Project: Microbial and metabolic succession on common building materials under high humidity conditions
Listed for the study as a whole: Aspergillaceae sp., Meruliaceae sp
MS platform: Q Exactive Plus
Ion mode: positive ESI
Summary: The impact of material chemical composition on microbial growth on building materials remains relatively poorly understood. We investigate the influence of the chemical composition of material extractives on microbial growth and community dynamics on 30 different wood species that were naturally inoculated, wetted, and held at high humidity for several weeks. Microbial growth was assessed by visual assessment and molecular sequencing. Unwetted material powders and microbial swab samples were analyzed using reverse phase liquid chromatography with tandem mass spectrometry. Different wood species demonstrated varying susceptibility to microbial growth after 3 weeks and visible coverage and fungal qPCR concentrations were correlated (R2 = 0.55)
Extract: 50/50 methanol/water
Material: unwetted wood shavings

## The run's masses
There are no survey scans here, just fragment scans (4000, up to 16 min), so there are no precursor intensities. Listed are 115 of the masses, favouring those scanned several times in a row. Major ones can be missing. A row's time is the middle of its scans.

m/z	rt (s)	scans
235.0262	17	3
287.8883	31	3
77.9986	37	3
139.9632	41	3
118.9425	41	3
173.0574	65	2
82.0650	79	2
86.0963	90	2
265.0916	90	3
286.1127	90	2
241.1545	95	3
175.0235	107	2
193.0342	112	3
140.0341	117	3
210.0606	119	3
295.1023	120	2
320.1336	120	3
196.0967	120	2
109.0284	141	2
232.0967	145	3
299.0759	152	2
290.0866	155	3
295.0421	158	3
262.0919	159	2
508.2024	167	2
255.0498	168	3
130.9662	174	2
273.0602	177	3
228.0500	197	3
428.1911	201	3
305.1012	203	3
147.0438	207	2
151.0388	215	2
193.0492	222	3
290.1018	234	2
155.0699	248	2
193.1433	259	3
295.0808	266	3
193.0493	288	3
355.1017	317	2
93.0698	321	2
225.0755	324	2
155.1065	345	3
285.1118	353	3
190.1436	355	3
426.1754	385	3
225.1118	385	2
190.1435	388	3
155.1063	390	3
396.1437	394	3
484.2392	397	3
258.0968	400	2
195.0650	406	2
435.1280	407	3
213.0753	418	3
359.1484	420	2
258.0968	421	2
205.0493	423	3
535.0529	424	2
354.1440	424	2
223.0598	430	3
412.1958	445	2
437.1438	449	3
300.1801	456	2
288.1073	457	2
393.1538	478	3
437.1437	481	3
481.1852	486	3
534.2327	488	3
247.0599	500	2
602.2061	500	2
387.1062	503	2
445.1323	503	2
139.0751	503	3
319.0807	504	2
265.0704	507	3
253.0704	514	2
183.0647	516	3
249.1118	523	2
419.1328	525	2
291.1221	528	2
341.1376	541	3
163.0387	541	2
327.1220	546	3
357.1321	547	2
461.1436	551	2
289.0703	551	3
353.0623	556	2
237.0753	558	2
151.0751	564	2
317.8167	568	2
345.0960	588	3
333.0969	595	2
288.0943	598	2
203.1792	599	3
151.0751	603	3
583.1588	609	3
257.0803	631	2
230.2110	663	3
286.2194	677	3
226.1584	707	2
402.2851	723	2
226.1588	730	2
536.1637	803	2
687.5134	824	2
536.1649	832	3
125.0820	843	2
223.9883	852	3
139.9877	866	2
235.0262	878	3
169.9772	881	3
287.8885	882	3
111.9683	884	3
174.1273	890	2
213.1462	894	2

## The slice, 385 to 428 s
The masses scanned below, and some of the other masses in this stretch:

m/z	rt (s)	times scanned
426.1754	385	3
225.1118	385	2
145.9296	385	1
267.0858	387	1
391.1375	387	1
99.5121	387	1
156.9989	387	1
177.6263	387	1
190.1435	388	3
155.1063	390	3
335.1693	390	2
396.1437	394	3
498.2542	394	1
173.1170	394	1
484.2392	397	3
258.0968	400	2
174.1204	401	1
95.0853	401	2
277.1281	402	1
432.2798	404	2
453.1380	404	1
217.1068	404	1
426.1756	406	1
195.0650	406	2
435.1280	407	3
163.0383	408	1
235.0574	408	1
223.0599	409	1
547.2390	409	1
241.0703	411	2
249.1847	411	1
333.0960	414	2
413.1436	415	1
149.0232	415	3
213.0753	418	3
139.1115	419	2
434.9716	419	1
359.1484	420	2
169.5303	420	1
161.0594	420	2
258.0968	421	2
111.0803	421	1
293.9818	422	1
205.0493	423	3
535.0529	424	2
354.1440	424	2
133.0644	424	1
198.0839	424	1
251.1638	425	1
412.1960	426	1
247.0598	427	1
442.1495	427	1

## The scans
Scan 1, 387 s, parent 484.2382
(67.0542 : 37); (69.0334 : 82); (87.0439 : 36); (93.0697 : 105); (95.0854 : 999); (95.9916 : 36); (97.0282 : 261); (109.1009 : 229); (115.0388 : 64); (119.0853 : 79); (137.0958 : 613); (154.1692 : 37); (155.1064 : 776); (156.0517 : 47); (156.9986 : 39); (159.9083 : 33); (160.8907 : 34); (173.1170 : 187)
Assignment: Fragment formulas: 155.1064 C9H15O2+, 137.0958 C9H13O+, 95.0854 C7H11+. Ion C20H38NO12+, likely [M+NH4]+ of C20H34O12; structure open. Estimated probability 0.98. Likely class: Fatty Acyls.

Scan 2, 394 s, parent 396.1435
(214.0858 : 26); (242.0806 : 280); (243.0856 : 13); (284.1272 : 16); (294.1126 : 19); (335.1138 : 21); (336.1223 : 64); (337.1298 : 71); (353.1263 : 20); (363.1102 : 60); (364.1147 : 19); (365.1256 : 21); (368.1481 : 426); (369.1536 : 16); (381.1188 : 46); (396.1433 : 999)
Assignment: Assigned product ions: 368.1481 C21H22NO5+, 242.0806 C14H12NO3+. Ion C22H22NO6+, likely [M+H]+ of C22H21NO6; structure open. Estimated probability 0.88.
Chance of each structure for C22H21NO6 [M+H]+: COc1cc(O)c(-c2ccc3cc4c(cc3c2N(C)C=O)OCCO4)cc1OC (in silico) 0.10 | something else 0.90

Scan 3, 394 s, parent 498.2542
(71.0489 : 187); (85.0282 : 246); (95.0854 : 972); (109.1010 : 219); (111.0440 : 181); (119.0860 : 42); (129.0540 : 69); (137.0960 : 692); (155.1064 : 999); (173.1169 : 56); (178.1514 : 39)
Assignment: Fragment formulas: 155.1064 C9H15O2+, 137.0960 C9H13O+, 109.1010 C8H13+, 95.0854 C7H11+, 85.0282 C4H5O2+, 71.0489 C4H7O+. Ion C21H40NO12+, likely [M+NH4]+ of C21H36O12; structure open. Estimated probability 0.97.

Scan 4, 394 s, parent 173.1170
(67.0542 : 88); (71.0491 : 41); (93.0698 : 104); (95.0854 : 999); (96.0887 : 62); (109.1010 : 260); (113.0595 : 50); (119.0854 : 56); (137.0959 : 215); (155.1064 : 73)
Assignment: Fragments: 109.1010 C8H13+, 95.0854 C7H11+. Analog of gabapentin (NCC1(CC(=O)O)CCCCC1); mass difference +0.9840, +O -HN. So [M+H]+ of C9H16O3. Treat the relationship as a lead only.

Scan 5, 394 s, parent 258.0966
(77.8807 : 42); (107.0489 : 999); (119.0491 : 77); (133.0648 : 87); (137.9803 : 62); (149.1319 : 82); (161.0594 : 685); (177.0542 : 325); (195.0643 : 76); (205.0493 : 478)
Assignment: Peaks explained: 205.0493 C11H9O4+, 161.0594 C10H9O2+, 107.0489 C7H7O+. Ion C11H16NO6+, likely [M+NH4]+ of C11H12O6; structure open. Estimated probability 0.99.
Chance of each structure for C11H12O6 [M+NH4]+: Eucomic acid, O=C(O)CC(O)(Cc1ccc(O)cc1)C(=O)O 0.32 | something else 0.68

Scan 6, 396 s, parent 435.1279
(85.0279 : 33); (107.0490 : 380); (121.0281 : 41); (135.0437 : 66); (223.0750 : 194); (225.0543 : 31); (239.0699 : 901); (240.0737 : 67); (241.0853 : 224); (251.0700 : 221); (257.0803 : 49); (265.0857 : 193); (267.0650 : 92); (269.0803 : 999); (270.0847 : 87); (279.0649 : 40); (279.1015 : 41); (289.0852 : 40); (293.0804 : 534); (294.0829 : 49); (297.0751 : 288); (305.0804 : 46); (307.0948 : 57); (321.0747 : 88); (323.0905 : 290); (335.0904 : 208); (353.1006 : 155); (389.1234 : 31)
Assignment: Assigned ions: 323.0905 C19H15O5+, 297.0751 C17H13O5+, 293.0804 C18H13O4+, 269.0803 C16H13O4+, 239.0699 C15H11O3+, 107.0490 C7H7O+. Composition C21H23O10+; not identified further. Estimated probability 0.99.

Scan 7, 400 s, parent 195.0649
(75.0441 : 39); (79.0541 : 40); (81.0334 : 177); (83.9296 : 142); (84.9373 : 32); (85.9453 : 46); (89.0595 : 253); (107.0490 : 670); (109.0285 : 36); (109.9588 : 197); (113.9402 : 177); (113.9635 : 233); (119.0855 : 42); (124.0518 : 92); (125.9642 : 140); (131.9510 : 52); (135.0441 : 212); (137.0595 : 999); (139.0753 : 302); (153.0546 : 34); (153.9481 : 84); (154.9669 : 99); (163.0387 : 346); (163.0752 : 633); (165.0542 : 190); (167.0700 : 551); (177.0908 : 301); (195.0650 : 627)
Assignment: Peaks explained: 167.0700 C9H11O3+, 163.0387 C9H7O3+, 139.0753 C8H11O2+, 137.0595 C8H9O2+, 135.0441 C8H7O2+, 107.0490 C7H7O+. Composition C10H11O4+; not identified further. Estimated probability 1.00.

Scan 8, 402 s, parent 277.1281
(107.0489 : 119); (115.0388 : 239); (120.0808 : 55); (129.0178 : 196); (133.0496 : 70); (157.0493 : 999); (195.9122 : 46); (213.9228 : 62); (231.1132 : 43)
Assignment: Likely Triethyl citrate, CCOC(=O)CC(O)(CC(=O)OCC)C(=O)OCC (C12H20O7, [M+H]+). Estimated probability 0.75.
Chance of each structure for C12H20O7 [M+H]+: Triethyl citrate, CCOC(=O)CC(O)(CC(=O)OCC)C(=O)OCC 0.75 | something else 0.25

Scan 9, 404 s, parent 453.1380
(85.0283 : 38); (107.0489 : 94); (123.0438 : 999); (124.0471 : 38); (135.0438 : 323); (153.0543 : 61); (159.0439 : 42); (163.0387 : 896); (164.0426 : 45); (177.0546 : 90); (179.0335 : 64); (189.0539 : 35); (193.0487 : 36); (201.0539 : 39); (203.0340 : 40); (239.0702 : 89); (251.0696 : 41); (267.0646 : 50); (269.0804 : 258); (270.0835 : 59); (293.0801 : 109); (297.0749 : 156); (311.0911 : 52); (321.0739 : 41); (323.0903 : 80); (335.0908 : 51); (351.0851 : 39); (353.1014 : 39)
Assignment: Fragment formulas: 269.0804 C16H13O4+, 163.0387 C9H7O3+, 135.0438 C8H7O2+, 123.0438 C7H7O2+. Tentatively O=C(c1ccc(O)c(C2OC(CO)C(O)C(O)C2O)c1O)C(O)Cc1ccc(O)c(O)c1 or a related isomer (C21H24O11, [M+H]+). Estimated probability 0.61.
Chance of each structure for C21H24O11 [M+H]+: O=C(c1ccc(O)c(C2OC(CO)C(O)C(O)C2O)c1O)C(O)Cc1ccc(O)c(O)c1 0.25 | something else 0.75

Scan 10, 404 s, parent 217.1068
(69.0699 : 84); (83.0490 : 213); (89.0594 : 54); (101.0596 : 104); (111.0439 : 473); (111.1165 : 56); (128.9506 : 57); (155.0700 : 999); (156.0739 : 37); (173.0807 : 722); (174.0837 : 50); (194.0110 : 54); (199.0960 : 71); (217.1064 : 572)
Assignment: Peaks explained: 173.0807 C8H13O4+, 155.0700 C8H11O3+, 111.0439 C6H7O2+. Composition C10H17O5+; not identified further. Estimated probability 0.99.

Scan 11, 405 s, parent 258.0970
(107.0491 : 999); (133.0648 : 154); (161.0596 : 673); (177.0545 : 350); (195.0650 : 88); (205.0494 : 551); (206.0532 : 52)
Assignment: Fragment formulas: 205.0494 C11H9O4+, 177.0545 C10H9O3+, 161.0596 C10H9O2+, 107.0491 C7H7O+. Ion C11H16NO6+, likely [M+NH4]+ of C11H12O6; structure open. Estimated probability 0.99.
Chance of each structure for C11H12O6 [M+NH4]+: Eucomic acid, O=C(O)CC(O)(Cc1ccc(O)cc1)C(=O)O 0.33 | something else 0.67

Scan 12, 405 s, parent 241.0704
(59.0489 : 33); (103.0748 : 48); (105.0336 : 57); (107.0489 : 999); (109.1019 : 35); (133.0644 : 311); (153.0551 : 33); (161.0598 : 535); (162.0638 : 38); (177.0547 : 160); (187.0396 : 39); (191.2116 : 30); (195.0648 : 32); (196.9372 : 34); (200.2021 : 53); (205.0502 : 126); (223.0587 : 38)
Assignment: Precursor loses 2 H2O to 205.0502, CH2O2 + H2O to 177.0547. Assigned ions: 161.0598 C10H9O2+, 107.0489 C7H7O+. Tentatively Eucomic acid, O=C(O)CC(O)(Cc1ccc(O)cc1)C(=O)O (C11H12O6, [M+H]+). Estimated probability 0.60. Likely class: Phenylpropanoic acids.
Chance of each structure for C11H12O6 [M+H]+: Eucomic acid, O=C(O)CC(O)(Cc1ccc(O)cc1)C(=O)O 0.60 | 2-hydroxy-2-[2-(4-hydroxyphenyl)ethyl]propanedioic acid, O=C(O)C(O)(CCc1ccc(O)cc1)C(=O)O 0.04 | O=C(O)C(Cc1ccc(O)c(CO)c1)C(=O)O 0.03 | something else 0.33

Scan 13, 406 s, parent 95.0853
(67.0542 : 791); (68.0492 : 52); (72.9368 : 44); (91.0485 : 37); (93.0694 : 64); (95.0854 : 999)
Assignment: Composition C7H11+; not identified further. Estimated probability 0.99.

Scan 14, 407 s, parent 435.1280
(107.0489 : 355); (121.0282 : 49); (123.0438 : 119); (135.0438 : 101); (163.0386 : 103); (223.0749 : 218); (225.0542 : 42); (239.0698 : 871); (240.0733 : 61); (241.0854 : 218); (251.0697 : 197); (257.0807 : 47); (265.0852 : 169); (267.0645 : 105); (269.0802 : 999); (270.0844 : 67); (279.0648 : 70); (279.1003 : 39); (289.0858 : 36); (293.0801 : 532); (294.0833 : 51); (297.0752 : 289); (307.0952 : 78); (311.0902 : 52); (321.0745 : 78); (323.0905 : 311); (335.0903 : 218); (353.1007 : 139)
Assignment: Assigned product ions: 293.0801 C18H13O4+, 269.0802 C16H13O4+, 239.0698 C15H11O3+. Composition C21H23O10+; not identified further. Estimated probability 0.99.

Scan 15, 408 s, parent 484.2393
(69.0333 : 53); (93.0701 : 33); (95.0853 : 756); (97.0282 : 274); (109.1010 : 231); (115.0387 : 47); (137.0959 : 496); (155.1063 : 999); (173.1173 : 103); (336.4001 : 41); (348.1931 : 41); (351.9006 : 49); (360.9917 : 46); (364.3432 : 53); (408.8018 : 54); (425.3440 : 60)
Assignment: Assigned ions: 155.1063 C9H15O2+, 137.0959 C9H13O+, 97.0282 C5H5O2+, 95.0853 C7H11+. Ion C20H38NO12+, likely [M+NH4]+ of C20H34O12; structure open. Estimated probability 0.98.

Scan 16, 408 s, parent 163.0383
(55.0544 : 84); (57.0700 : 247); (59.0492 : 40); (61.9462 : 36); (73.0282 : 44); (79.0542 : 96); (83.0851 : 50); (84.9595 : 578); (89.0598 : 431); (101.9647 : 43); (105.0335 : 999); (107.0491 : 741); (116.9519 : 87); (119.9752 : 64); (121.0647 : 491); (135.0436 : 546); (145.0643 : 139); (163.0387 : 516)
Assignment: Fragment formulas: 135.0436 C8H7O2+, 107.0491 C7H7O+, 105.0335 C7H5O+. Composition C9H7O3+; not identified further. May be an in-source fragment. Estimated probability 1.00.

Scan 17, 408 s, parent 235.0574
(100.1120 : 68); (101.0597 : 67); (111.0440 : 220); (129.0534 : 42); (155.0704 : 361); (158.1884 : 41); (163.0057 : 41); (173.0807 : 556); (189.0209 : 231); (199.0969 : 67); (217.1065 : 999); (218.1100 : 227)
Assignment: Composition C10H12NaO5+; not identified further. Another ion of the same compound would help confirm this. Some main peaks are unassigned, so the spectrum may be mixed.

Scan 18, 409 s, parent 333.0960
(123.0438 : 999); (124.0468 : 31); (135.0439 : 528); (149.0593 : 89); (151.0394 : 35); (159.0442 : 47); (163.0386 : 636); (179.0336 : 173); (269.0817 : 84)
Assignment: Assigned ions: 179.0336 C9H7O4+, 163.0386 C9H7O3+, 135.0439 C8H7O2+, 123.0438 C7H7O2+. Ion C17H17O7+, likely [M+H]+ of C17H16O7; structure open. Estimated probability 0.84.

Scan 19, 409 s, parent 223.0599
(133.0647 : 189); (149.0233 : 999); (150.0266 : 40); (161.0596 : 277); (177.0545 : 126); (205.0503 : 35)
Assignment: Assigned ions: 177.0545 C10H9O3+, 161.0596 C10H9O2+, 149.0233 C8H5O3+, 133.0647 C9H9O+. Ion C11H11O5+, likely [M+H]+ of C11H10O5; structure open. Estimated probability 0.98.
Chance of each structure for C11H10O5 [M+H]+: 2-Succinylbenzoate, O=C(O)CCC(=O)c1ccccc1C(=O)O 0.28 | something else 0.72

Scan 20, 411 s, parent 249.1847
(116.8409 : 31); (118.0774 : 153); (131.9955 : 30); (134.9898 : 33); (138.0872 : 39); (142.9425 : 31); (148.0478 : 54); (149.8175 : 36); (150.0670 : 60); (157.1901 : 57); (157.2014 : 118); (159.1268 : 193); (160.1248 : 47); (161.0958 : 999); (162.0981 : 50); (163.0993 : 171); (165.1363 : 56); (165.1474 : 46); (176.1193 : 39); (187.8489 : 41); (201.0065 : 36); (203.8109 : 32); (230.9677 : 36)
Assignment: Composition C16H25O2+; not identified further. May be an in-source fragment. Estimated probability 0.95.

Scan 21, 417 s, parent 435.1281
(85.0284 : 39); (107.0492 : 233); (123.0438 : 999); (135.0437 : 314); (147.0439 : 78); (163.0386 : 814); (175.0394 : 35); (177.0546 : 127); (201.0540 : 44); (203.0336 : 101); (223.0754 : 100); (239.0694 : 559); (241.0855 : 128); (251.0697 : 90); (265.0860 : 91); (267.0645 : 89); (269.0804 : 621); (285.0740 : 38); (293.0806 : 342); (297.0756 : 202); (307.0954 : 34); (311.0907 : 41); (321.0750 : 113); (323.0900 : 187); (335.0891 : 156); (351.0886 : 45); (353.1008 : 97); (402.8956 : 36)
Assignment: Assigned ions: 163.0386 C9H7O3+, 123.0438 C7H7O2+. Composition C21H23O10+; not identified further. Estimated probability 1.00.

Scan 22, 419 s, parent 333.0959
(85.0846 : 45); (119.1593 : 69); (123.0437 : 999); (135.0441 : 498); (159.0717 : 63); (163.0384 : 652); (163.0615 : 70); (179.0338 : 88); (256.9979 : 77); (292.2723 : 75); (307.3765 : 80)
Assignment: Fragment formulas: 163.0384 C9H7O3+, 123.0437 C7H7O2+. Ion C17H17O7+, likely [M+H]+ of C17H16O7; structure open. Estimated probability 0.84.

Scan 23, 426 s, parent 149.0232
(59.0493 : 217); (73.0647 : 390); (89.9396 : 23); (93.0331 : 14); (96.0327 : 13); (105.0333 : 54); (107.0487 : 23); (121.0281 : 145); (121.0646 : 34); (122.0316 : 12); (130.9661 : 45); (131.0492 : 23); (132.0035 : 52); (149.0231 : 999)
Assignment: Precursor loses CO to 121.0281, CO2 to 105.0333. Best ion formula, uncertain: C8H5O3+. May be an in-source fragment.

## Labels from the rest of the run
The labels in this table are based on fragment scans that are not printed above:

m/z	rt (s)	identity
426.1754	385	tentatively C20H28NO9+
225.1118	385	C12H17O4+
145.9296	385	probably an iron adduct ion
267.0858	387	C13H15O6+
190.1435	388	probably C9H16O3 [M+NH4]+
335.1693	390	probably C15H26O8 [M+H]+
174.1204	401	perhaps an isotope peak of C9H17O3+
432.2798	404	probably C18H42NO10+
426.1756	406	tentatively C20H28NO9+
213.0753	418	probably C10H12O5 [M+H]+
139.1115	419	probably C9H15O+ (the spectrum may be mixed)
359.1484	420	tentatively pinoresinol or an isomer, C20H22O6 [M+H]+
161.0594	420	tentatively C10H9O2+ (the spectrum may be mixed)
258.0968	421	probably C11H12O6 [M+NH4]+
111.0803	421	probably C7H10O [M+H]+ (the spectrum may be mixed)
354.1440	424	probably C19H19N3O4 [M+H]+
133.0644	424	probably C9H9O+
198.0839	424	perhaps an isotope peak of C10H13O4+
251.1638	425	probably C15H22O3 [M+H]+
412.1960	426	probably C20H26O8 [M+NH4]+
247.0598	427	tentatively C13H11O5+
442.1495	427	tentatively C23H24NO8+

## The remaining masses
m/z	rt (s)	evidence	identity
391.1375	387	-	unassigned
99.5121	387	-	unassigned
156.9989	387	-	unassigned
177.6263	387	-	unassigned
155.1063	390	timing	probably [M+H-H2O]+ of the molecule that gives 190.1435 (C9H16O3)
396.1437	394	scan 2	probably C22H21NO6 [M+H]+
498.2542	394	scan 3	probably C21H36O12 [M+NH4]+
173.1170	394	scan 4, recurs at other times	probably C9H16O3 [M+H]+ (perhaps background, or a peak's tail)
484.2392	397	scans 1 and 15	probably C20H34O12 [M+NH4]+
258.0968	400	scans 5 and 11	probably C11H12O6 [M+NH4]+
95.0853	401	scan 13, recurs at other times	C7H11+ (perhaps background, or a peak's tail)
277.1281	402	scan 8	likely Triethyl citrate, C12H20O7 [M+H]+, usually a lab contaminant
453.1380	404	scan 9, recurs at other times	tentatively O=C(c1ccc(O)c(C2OC(CO)C(O)C(O)C2O)c1O)C(O)Cc1ccc(O)c(O)c1 or an isomer, C21H24O11 [M+H]+ (perhaps background, or a peak's tail)
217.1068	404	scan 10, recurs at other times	C10H17O5+ (perhaps background, or a peak's tail)
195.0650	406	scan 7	C10H11O4+
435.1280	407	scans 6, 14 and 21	C21H23O10+
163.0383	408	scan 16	C9H7O3+
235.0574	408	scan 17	probably C10H12NaO5+ (the spectrum may be mixed)
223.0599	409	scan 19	probably C11H10O5 [M+H]+
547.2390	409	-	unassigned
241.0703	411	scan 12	tentatively Eucomic acid, C11H12O6 [M+H]+
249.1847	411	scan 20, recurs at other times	C16H25O2+ (perhaps background, or a peak's tail)
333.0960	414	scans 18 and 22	probably C17H16O7 [M+H]+
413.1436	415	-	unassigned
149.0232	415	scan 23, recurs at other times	tentatively C8H5O3+ (perhaps background, or a peak's tail)
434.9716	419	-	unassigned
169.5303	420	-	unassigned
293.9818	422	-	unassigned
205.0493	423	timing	probably [M+H-2H2O]+ of the molecule that gives 258.0968 (C11H12O6)
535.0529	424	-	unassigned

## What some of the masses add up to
- At 388 s, 2 masses probably come from one molecule, C9H16O3: 190.1435 [M+NH4]+ and 155.1063 [M+H-H2O]+.
- At 421 s, 2 masses probably come from one molecule, C11H12O6: 258.0968 [M+NH4]+ and 205.0493 [M+H-2H2O]+.